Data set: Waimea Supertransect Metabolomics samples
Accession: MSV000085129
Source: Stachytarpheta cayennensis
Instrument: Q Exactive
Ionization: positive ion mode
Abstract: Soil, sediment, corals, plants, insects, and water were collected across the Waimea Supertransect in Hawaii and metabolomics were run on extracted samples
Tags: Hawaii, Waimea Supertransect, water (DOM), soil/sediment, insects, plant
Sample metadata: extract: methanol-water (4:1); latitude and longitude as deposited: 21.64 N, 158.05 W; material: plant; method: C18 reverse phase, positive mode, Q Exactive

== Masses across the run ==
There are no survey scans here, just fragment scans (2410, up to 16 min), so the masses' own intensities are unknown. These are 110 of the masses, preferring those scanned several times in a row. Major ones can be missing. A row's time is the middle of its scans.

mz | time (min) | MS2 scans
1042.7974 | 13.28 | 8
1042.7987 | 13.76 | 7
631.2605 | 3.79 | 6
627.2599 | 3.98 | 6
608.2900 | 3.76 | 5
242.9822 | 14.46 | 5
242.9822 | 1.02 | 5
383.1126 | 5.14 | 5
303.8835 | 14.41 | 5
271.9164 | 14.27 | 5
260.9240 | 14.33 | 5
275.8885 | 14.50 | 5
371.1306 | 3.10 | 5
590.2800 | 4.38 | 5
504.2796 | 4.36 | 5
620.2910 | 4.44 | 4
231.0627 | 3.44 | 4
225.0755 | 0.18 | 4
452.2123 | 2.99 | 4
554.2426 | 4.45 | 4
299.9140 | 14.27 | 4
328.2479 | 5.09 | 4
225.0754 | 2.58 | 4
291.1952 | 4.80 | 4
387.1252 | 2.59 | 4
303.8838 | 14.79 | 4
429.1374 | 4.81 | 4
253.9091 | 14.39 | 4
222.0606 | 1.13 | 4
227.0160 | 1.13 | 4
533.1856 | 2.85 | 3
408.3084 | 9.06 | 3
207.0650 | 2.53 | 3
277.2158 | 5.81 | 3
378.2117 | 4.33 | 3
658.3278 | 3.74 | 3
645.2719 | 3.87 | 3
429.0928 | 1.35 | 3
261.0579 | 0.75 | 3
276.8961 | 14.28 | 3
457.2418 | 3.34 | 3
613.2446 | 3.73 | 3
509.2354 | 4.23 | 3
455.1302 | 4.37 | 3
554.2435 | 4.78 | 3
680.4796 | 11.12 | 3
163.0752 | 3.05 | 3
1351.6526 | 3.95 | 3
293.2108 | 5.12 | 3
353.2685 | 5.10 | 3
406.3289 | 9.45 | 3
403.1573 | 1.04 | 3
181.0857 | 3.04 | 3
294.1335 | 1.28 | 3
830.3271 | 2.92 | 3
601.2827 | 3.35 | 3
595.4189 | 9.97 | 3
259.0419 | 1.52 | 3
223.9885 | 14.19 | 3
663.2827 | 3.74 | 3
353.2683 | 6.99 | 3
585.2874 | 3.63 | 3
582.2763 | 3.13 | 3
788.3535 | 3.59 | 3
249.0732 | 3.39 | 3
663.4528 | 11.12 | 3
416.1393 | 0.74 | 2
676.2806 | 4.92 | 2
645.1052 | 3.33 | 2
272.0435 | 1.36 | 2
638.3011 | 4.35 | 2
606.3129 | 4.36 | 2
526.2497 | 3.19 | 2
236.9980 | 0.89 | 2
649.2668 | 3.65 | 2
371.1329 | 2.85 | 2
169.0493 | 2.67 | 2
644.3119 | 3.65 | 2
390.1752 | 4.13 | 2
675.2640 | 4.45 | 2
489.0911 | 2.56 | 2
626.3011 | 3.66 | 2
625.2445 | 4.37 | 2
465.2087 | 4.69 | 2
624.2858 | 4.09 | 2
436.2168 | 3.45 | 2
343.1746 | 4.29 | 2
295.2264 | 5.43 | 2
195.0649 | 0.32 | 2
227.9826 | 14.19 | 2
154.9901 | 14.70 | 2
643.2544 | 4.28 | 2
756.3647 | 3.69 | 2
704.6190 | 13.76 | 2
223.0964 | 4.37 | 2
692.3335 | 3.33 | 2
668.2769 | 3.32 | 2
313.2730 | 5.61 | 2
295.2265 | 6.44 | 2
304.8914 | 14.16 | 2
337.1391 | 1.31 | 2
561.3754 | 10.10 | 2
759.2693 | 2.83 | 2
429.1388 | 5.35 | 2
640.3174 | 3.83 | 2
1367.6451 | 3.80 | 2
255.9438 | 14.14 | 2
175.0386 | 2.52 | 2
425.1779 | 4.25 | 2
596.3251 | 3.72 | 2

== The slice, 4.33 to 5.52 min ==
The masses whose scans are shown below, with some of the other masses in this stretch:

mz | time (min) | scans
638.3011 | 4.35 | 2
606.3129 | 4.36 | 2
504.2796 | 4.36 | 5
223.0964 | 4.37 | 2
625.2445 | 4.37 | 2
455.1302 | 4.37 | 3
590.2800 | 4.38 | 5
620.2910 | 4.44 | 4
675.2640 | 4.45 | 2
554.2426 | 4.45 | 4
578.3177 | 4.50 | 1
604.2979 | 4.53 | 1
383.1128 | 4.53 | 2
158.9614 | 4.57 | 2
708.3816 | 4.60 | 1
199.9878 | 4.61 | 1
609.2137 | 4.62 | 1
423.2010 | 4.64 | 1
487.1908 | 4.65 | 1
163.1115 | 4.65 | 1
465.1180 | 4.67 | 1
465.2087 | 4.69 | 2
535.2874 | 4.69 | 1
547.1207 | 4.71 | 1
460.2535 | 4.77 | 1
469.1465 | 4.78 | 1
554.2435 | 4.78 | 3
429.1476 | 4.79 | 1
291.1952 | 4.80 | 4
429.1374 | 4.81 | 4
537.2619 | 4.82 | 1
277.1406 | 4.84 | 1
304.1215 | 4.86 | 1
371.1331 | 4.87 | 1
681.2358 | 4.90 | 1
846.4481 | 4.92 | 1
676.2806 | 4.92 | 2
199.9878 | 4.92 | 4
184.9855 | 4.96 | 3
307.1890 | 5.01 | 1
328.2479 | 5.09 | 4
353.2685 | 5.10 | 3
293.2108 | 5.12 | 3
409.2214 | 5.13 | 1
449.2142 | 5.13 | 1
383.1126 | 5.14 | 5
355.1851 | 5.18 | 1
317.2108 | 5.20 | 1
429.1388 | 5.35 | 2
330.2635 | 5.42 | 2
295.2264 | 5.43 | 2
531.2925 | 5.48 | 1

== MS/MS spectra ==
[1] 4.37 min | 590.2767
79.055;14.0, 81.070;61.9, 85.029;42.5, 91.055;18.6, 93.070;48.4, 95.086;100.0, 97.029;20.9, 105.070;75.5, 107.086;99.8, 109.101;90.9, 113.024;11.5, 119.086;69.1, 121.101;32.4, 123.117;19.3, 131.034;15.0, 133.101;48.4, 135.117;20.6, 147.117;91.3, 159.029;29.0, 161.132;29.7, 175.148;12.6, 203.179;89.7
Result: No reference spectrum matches. Formula candidates: C31H44NO8S+, score 0.20. Low-mass fragments fit 161.132 C12H17+, 147.117 C11H15+, 135.117 C10H15+, 133.101 C10H13+, 131.034 C5H7O4+, 123.117 C9H15+, 121.101 C9H13+, 119.086 C9H11+, 113.024 C5H5O3+, 109.101 C8H13+, 107.086 C8H11+, 105.070 C8H9+, 97.029 C5H5O2+, 95.086 C7H11+, 93.070 C7H9+, 91.055 C7H7+, 85.029 C4H5O2+, 81.070 C6H9+, 79.055 C6H7+.

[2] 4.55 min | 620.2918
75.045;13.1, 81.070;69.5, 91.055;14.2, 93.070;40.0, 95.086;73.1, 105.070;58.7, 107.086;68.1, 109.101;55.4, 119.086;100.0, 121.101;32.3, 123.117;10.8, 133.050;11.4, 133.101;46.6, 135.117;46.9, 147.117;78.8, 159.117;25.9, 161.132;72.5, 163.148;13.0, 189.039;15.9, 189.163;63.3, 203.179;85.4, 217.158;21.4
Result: Ion formula probably C28H46NO14+.
Fragment ions:
217.158 C15H21O+
203.179 C15H23+
189.163 C14H21+
189.039 C7H9O6+
163.148 C12H19+
161.132 C12H17+
159.117 C12H15+
147.117 C11H15+
135.117 C10H15+
133.101 C10H13+
133.050 C5H9O4+
123.117 C9H15+
121.101 C9H13+
119.086 C9H11+
109.101 C8H13+
107.086 C8H11+
105.070 C8H9+
95.086 C7H11+
93.070 C7H9+
91.055 C7H7+
81.070 C6H9+
75.045 C3H7O2+

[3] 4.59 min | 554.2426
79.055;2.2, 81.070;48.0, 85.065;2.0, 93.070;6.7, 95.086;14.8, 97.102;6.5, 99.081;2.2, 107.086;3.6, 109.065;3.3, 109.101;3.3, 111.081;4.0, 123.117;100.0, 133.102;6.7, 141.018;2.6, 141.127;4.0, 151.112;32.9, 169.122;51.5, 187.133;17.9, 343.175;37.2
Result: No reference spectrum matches. Formula candidates: C23H40NO14+, score 0.46. Low-mass fragments fit 169.122 C10H17O2+, 151.112 C10H15O+, 133.102 C10H13+, 123.117 C9H15+, 97.102 C7H13+, 95.086 C7H11+, 93.070 C7H9+, 81.070 C6H9+.

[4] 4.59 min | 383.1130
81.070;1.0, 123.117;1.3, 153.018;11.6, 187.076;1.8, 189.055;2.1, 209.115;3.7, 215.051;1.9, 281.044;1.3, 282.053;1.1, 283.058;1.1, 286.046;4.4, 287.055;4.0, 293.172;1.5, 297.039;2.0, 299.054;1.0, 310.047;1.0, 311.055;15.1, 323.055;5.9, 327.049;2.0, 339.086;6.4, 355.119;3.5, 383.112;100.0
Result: Ion formula probably C21H19O7+.
Fragment ions:
383.112 C21H19O7+ (precursor)
339.086 C19H15O6+ (C2H4O lost)
327.049 C17H11O7+ (C4H8 lost)
323.055 C18H11O6+ (C3H8O lost)
311.055 C17H11O6+ (C4H8O lost)
299.054 C16H11O6+ (C5H8O lost)
297.039 C16H9O6+ (C5H10O lost)
287.055 C15H11O6+ (C6H8O lost)
281.044 C16H9O5+ (C5H10O2 lost)
189.055 C11H9O3+ (C10H10O4 lost)
187.076 C12H11O2+ (C9H8O5 lost)
153.018 C7H5O4+
81.070 C6H9+

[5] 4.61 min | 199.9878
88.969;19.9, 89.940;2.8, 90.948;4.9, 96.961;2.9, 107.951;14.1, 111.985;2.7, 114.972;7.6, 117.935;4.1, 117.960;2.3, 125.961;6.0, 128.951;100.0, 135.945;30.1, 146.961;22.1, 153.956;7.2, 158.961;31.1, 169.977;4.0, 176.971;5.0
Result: Likely inorganic or metal-containing ion.

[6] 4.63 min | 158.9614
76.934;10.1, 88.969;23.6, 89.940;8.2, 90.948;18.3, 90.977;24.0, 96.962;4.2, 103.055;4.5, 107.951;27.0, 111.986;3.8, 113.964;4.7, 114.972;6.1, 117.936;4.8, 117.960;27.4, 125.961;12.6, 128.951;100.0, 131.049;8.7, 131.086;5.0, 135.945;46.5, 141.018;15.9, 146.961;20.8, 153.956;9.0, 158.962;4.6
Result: Likely salt cluster ion.

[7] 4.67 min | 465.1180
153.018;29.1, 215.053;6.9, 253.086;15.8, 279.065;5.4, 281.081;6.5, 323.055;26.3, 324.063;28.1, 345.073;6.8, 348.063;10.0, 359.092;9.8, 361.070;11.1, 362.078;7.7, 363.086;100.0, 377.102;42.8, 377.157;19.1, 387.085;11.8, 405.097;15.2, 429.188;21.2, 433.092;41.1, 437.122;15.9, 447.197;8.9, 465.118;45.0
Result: Composition C25H21O9+; not identified further.
Fragment ions:
465.118 C25H21O9+ (precursor)
437.122 C24H21O8+ (CO lost)
433.092 C24H17O8+ (CH4O lost)
405.097 C23H17O7+ (C2H4O2 lost)
377.102 C22H17O6+ (C3H4O3 lost)
363.086 C21H15O6+ (C4H6O3 lost)
361.070 C21H13O6+ (C4H8O3 lost)
359.092 C22H15O5+ (C3H6O4 lost)
348.063 C20H12O6+•
324.063 C18H12O6+•
323.055 C18H11O6+ (C7H10O3 lost)
281.081 C17H13O4+ (C8H8O5 lost)
279.065 C17H11O4+ (C8H10O5 lost)
253.086 C16H13O3+
153.018 C7H5O4+

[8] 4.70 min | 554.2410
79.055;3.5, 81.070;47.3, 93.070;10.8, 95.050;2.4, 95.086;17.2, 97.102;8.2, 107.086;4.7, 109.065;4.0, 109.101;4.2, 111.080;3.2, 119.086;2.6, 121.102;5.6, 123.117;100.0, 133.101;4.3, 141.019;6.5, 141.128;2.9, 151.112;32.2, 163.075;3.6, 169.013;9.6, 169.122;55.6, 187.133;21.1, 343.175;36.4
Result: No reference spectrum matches. Formula candidates: C27H40NO9S+, score 0.80. Assuming C27H40NO9S+: fragments: 343.175 C17H27O7+, 187.133 C10H19O3+, 169.122 C10H17O2+, 169.013 C7H5O5+, 151.112 C10H15O+, 141.019 C6H5O4+, 133.101 C10H13+, 123.117 C9H15+, 121.102 C9H13+, 109.101 C8H13+, 109.065 C7H9O+, 107.086 C8H11+, 97.102 C7H13+, 95.086 C7H11+, 93.070 C7H9+, 81.070 C6H9+.

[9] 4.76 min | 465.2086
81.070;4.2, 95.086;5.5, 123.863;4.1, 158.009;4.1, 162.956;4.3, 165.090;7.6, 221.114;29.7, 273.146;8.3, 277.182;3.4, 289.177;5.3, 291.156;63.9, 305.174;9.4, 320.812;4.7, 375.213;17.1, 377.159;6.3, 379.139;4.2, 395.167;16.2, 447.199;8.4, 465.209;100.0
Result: Ion formula probably C22H34NaO9+.
Fragment ions:
465.209 C22H34NaO9+ (precursor)
447.199 C22H32NaO8+ (H2O lost)
395.167 C18H28NaO8+ (C4H6O lost)
377.159 C20H25O7+
291.156 C15H24NaO4+ (C7H10O5 lost)
273.146 C15H22NaO3+ (C7H12O6 lost)
165.090 C10H13O2+
95.086 C7H11+
81.070 C6H9+

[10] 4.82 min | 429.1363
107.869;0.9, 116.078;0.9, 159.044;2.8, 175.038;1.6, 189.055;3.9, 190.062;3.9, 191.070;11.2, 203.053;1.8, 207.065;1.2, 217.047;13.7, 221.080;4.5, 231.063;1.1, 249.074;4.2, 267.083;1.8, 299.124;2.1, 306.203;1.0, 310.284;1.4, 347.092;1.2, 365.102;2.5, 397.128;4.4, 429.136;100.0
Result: Ion formula probably C17H26NaO11+.
Chance of each structure for C17H26O11 [M+Na]+:
38% Ipolamiide, COC(=O)C1=COC(OC2OC(CO)C(O)C(O)C2O)C2C(C)(O)CCC12O
3% Shanzhiside methyl ester, COC(=O)C1=COC(OC2OC(CO)C(O)C(O)C2O)C2C1C(O)CC2(C)O
59% something else
Fragment ions:
429.136 C17H26NaO11+ (precursor)
267.083 C11H16NaO6+ (C6H10O5 lost)
249.074 C11H14NaO5+ (C6H12O6 lost)
231.063 C11H12NaO4+ (C6H14O7 lost)
221.080 C12H13O4+
217.047 C10H10NaO4+
207.065 C11H11O4+
203.053 C6H12NaO6+
191.070 C11H11O3+
190.062 C11H10O3+•
189.055 C11H9O3+
159.044 C10H7O2+

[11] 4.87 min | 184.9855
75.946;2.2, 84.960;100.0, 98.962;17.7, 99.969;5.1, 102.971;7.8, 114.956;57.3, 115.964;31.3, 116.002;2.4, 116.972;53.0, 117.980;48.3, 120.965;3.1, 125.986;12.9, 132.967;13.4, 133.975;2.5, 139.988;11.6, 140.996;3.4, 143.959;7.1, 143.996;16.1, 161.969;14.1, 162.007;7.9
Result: Likely inorganic or metal-containing ion.

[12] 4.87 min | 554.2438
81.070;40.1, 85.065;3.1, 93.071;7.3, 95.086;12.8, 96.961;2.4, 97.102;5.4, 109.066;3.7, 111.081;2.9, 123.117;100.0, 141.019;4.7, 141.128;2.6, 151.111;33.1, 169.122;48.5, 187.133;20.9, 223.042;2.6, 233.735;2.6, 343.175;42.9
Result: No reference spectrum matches. Formula: undetermined. Low-mass fragments fit 169.122 C10H17O2+, 151.111 C10H15O+, 123.117 C9H15+, 95.086 C7H11+, 81.070 C6H9+.

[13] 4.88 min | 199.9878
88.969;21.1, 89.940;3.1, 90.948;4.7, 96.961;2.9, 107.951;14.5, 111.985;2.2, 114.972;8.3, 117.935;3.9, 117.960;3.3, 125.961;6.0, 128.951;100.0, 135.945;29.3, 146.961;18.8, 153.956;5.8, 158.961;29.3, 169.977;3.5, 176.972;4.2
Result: Likely inorganic or metal-containing ion.

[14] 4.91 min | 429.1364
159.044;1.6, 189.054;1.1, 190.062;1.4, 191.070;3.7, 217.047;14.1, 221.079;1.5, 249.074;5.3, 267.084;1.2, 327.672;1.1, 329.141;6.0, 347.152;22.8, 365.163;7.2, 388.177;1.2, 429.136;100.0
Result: Composition C17H26NaO11+; not identified further. This ion alone may not settle the call.

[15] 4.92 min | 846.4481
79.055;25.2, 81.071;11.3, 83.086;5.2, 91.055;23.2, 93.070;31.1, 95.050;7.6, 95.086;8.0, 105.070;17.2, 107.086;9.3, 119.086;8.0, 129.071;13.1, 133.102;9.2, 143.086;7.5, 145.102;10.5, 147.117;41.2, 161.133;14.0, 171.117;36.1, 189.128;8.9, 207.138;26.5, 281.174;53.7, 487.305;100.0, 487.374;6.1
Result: Ion C41H68NO17+, likely [M+NH4]+ of C41H64O17; structure open.
Fragment ions:
487.305 C29H43O6+
281.174 C16H25O4+
207.138 C13H19O2+
189.128 C13H17O+
171.117 C13H15+
161.133 C12H17+
147.117 C11H15+
145.102 C11H13+
143.086 C11H11+
133.102 C10H13+
129.071 C10H9+
119.086 C9H11+
107.086 C8H11+
105.070 C8H9+
95.086 C7H11+
95.050 C6H7O+
93.070 C7H9+
91.055 C7H7+
83.086 C6H11+
81.071 C6H9+
79.055 C6H7+

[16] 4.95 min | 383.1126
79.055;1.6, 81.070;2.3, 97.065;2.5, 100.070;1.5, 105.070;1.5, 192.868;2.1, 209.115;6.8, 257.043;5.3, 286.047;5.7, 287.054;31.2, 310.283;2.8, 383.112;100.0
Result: Composition C21H19O7+; not identified further. This scan alone may not settle the call.
Fragment ions:
383.112 C21H19O7+ (precursor)
287.054 C15H11O6+ (C6H8O lost)
286.047 C15H10O6+•
105.070 C8H9+
97.065 C6H9O+
81.070 C6H9+
79.055 C6H7+

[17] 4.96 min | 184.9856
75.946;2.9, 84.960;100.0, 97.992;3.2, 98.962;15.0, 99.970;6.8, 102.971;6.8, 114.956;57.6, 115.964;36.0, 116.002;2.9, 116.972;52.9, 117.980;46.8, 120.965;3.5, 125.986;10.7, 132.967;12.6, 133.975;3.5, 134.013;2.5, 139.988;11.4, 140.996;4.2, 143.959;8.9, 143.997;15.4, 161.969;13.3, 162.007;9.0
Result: Likely inorganic or metal-containing ion.

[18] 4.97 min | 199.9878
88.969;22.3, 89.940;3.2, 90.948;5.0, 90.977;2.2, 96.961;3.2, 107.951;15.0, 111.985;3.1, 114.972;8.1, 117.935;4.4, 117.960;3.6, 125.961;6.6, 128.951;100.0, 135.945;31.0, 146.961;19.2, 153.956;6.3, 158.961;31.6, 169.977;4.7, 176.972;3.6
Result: Likely inorganic or metal-containing ion.

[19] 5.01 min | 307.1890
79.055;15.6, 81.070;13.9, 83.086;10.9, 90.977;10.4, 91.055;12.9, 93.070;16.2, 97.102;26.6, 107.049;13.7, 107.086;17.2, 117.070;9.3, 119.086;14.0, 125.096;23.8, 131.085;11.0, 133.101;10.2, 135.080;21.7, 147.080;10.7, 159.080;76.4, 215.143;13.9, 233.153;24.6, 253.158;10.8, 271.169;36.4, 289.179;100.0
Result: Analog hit: FA 18:2;O3 | [M+H-2H2O]+ | delta +13.9793 | +O -H2. Ion formula C18H27O4+. Treat the relationship as a lead only.
Fragment ions:
289.179 C18H25O3+ (H2O lost)
271.169 C18H23O2+ (2 H2O lost)
159.080 C11H11O+ (C7H16O3 lost)
147.080 C10H11O+ (C8H16O3 lost)
135.080 C9H11O+ (C9H16O3 lost)
133.101 C10H13+ (C8H14O4 lost)
131.085 C10H11+ (C8H16O4 lost)
125.096 C8H13O+ (C10H14O3 lost)
119.086 C9H11+ (C9H16O4 lost)
117.070 C9H9+ (C9H18O4 lost)
107.086 C8H11+
107.049 C7H7O+
97.102 C7H13+
93.070 C7H9+
91.055 C7H7+
83.086 C6H11+
81.070 C6H9+
79.055 C6H7+

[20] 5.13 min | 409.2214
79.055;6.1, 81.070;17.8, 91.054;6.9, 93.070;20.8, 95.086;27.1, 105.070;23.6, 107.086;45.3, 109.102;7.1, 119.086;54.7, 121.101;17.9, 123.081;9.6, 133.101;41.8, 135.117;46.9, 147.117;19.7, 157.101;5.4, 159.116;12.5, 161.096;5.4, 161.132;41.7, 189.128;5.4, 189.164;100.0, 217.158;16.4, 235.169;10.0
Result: Ion C22H33O7+, likely [M+H]+ of C22H32O7; structure open. Class: Prenol lipids.
Fragment ions:
235.169 C15H23O2+ (C7H10O5 lost)
217.158 C15H21O+ (C7H12O6 lost)
189.164 C14H21+
189.128 C13H17O+
161.132 C12H17+
161.096 C11H13O+
159.116 C12H15+
157.101 C12H13+
147.117 C11H15+
135.117 C10H15+
133.101 C10H13+
123.081 C8H11O+
121.101 C9H13+
119.086 C9H11+
109.102 C8H13+
107.086 C8H11+
105.070 C8H9+
95.086 C7H11+
93.070 C7H9+
91.054 C7H7+
81.070 C6H9+
79.055 C6H7+

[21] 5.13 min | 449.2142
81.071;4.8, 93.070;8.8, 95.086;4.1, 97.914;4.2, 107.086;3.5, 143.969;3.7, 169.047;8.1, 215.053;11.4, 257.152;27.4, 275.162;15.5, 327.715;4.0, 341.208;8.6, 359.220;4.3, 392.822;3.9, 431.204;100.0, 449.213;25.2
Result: Ion C22H34NaO8+, likely [M+Na]+ of C22H34O8; structure open.
Fragment ions:
449.213 C22H34NaO8+ (precursor)
431.204 C22H32NaO7+ (H2O lost)
359.220 C20H32NaO4+ (C2H2O4 lost)
341.208 C20H30NaO3+ (C2H4O5 lost)
275.162 C15H24NaO3+ (C7H10O5 lost)
257.152 C15H22NaO2+ (C7H12O6 lost)
215.053 C7H12NaO6+
169.047 C6H10NaO4+
95.086 C7H11+
93.070 C7H9+
81.071 C6H9+

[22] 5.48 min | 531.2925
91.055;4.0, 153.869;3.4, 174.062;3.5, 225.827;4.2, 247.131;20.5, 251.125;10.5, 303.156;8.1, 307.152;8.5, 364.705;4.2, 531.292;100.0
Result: Ion C28H44NaO8+, likely [M+Na]+ of C28H44O8; structure open.
Fragment ions:
531.292 C28H44NaO8+ (precursor)
307.152 C15H24NaO5+
303.156 C16H24NaO4+
251.125 C12H20NaO4+
247.131 C13H20NaO3+
91.055 C7H7+

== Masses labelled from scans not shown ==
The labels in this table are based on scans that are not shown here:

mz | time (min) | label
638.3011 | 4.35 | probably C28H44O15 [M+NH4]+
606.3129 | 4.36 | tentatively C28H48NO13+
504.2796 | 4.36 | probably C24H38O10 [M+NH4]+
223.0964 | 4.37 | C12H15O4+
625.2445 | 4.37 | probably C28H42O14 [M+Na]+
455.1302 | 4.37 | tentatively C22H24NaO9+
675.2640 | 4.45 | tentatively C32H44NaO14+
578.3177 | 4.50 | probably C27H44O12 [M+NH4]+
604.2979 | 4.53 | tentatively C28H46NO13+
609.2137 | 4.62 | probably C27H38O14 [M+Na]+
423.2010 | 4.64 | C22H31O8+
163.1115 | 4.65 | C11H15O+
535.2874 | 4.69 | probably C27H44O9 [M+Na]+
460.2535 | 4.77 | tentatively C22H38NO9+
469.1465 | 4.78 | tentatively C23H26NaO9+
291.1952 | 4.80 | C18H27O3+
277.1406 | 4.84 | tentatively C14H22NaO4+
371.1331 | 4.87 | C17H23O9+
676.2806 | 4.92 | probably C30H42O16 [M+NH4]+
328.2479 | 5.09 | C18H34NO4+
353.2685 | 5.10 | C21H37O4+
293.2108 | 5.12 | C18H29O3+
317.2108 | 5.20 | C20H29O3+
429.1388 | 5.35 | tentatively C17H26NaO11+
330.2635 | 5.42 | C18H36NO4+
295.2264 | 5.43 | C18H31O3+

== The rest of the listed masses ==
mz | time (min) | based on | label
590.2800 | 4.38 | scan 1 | not assigned
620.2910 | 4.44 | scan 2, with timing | probably [M+NH4]+ of the molecule that gives 625.2445 (C28H42O14)
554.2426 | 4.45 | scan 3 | not assigned
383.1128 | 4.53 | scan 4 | tentatively C21H19O7+
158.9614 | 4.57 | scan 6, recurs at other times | probably a salt cluster ion (perhaps background, or a peak's tail)
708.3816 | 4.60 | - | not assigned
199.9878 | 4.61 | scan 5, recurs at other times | probably an inorganic or metal-containing ion (perhaps background, or a peak's tail)
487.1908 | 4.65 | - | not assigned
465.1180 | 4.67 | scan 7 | C25H21O9+
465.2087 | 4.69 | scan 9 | tentatively C22H34NaO9+
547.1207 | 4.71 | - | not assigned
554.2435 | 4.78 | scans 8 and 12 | not assigned
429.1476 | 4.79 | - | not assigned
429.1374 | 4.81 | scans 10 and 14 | tentatively C17H26NaO11+
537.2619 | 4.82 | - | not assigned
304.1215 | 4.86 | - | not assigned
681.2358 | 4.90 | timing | probably [M+Na]+ of the molecule that gives 676.2806 (C30H42O16)
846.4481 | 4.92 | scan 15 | probably C41H64O17 [M+NH4]+
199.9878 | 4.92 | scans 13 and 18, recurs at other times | probably an inorganic or metal-containing ion (perhaps background, or a peak's tail)
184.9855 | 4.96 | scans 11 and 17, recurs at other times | probably an inorganic or metal-containing ion (perhaps background, or a peak's tail)
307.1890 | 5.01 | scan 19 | C18H27O4+
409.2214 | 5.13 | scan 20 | probably C22H32O7 [M+H]+
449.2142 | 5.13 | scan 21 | probably C22H34O8 [M+Na]+
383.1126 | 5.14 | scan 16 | probably C21H19O7+
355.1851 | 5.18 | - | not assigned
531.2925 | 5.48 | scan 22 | probably C28H44O8 [M+Na]+

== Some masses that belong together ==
- At 4.37 min, 2 masses probably come from one molecule, C28H42O14: 625.2445 [M+Na]+ and 620.2910 [M+NH4]+.
- At 4.92 min, 2 masses probably come from one molecule, C30H42O16: 676.2806 [M+NH4]+ and 681.2358 [M+Na]+.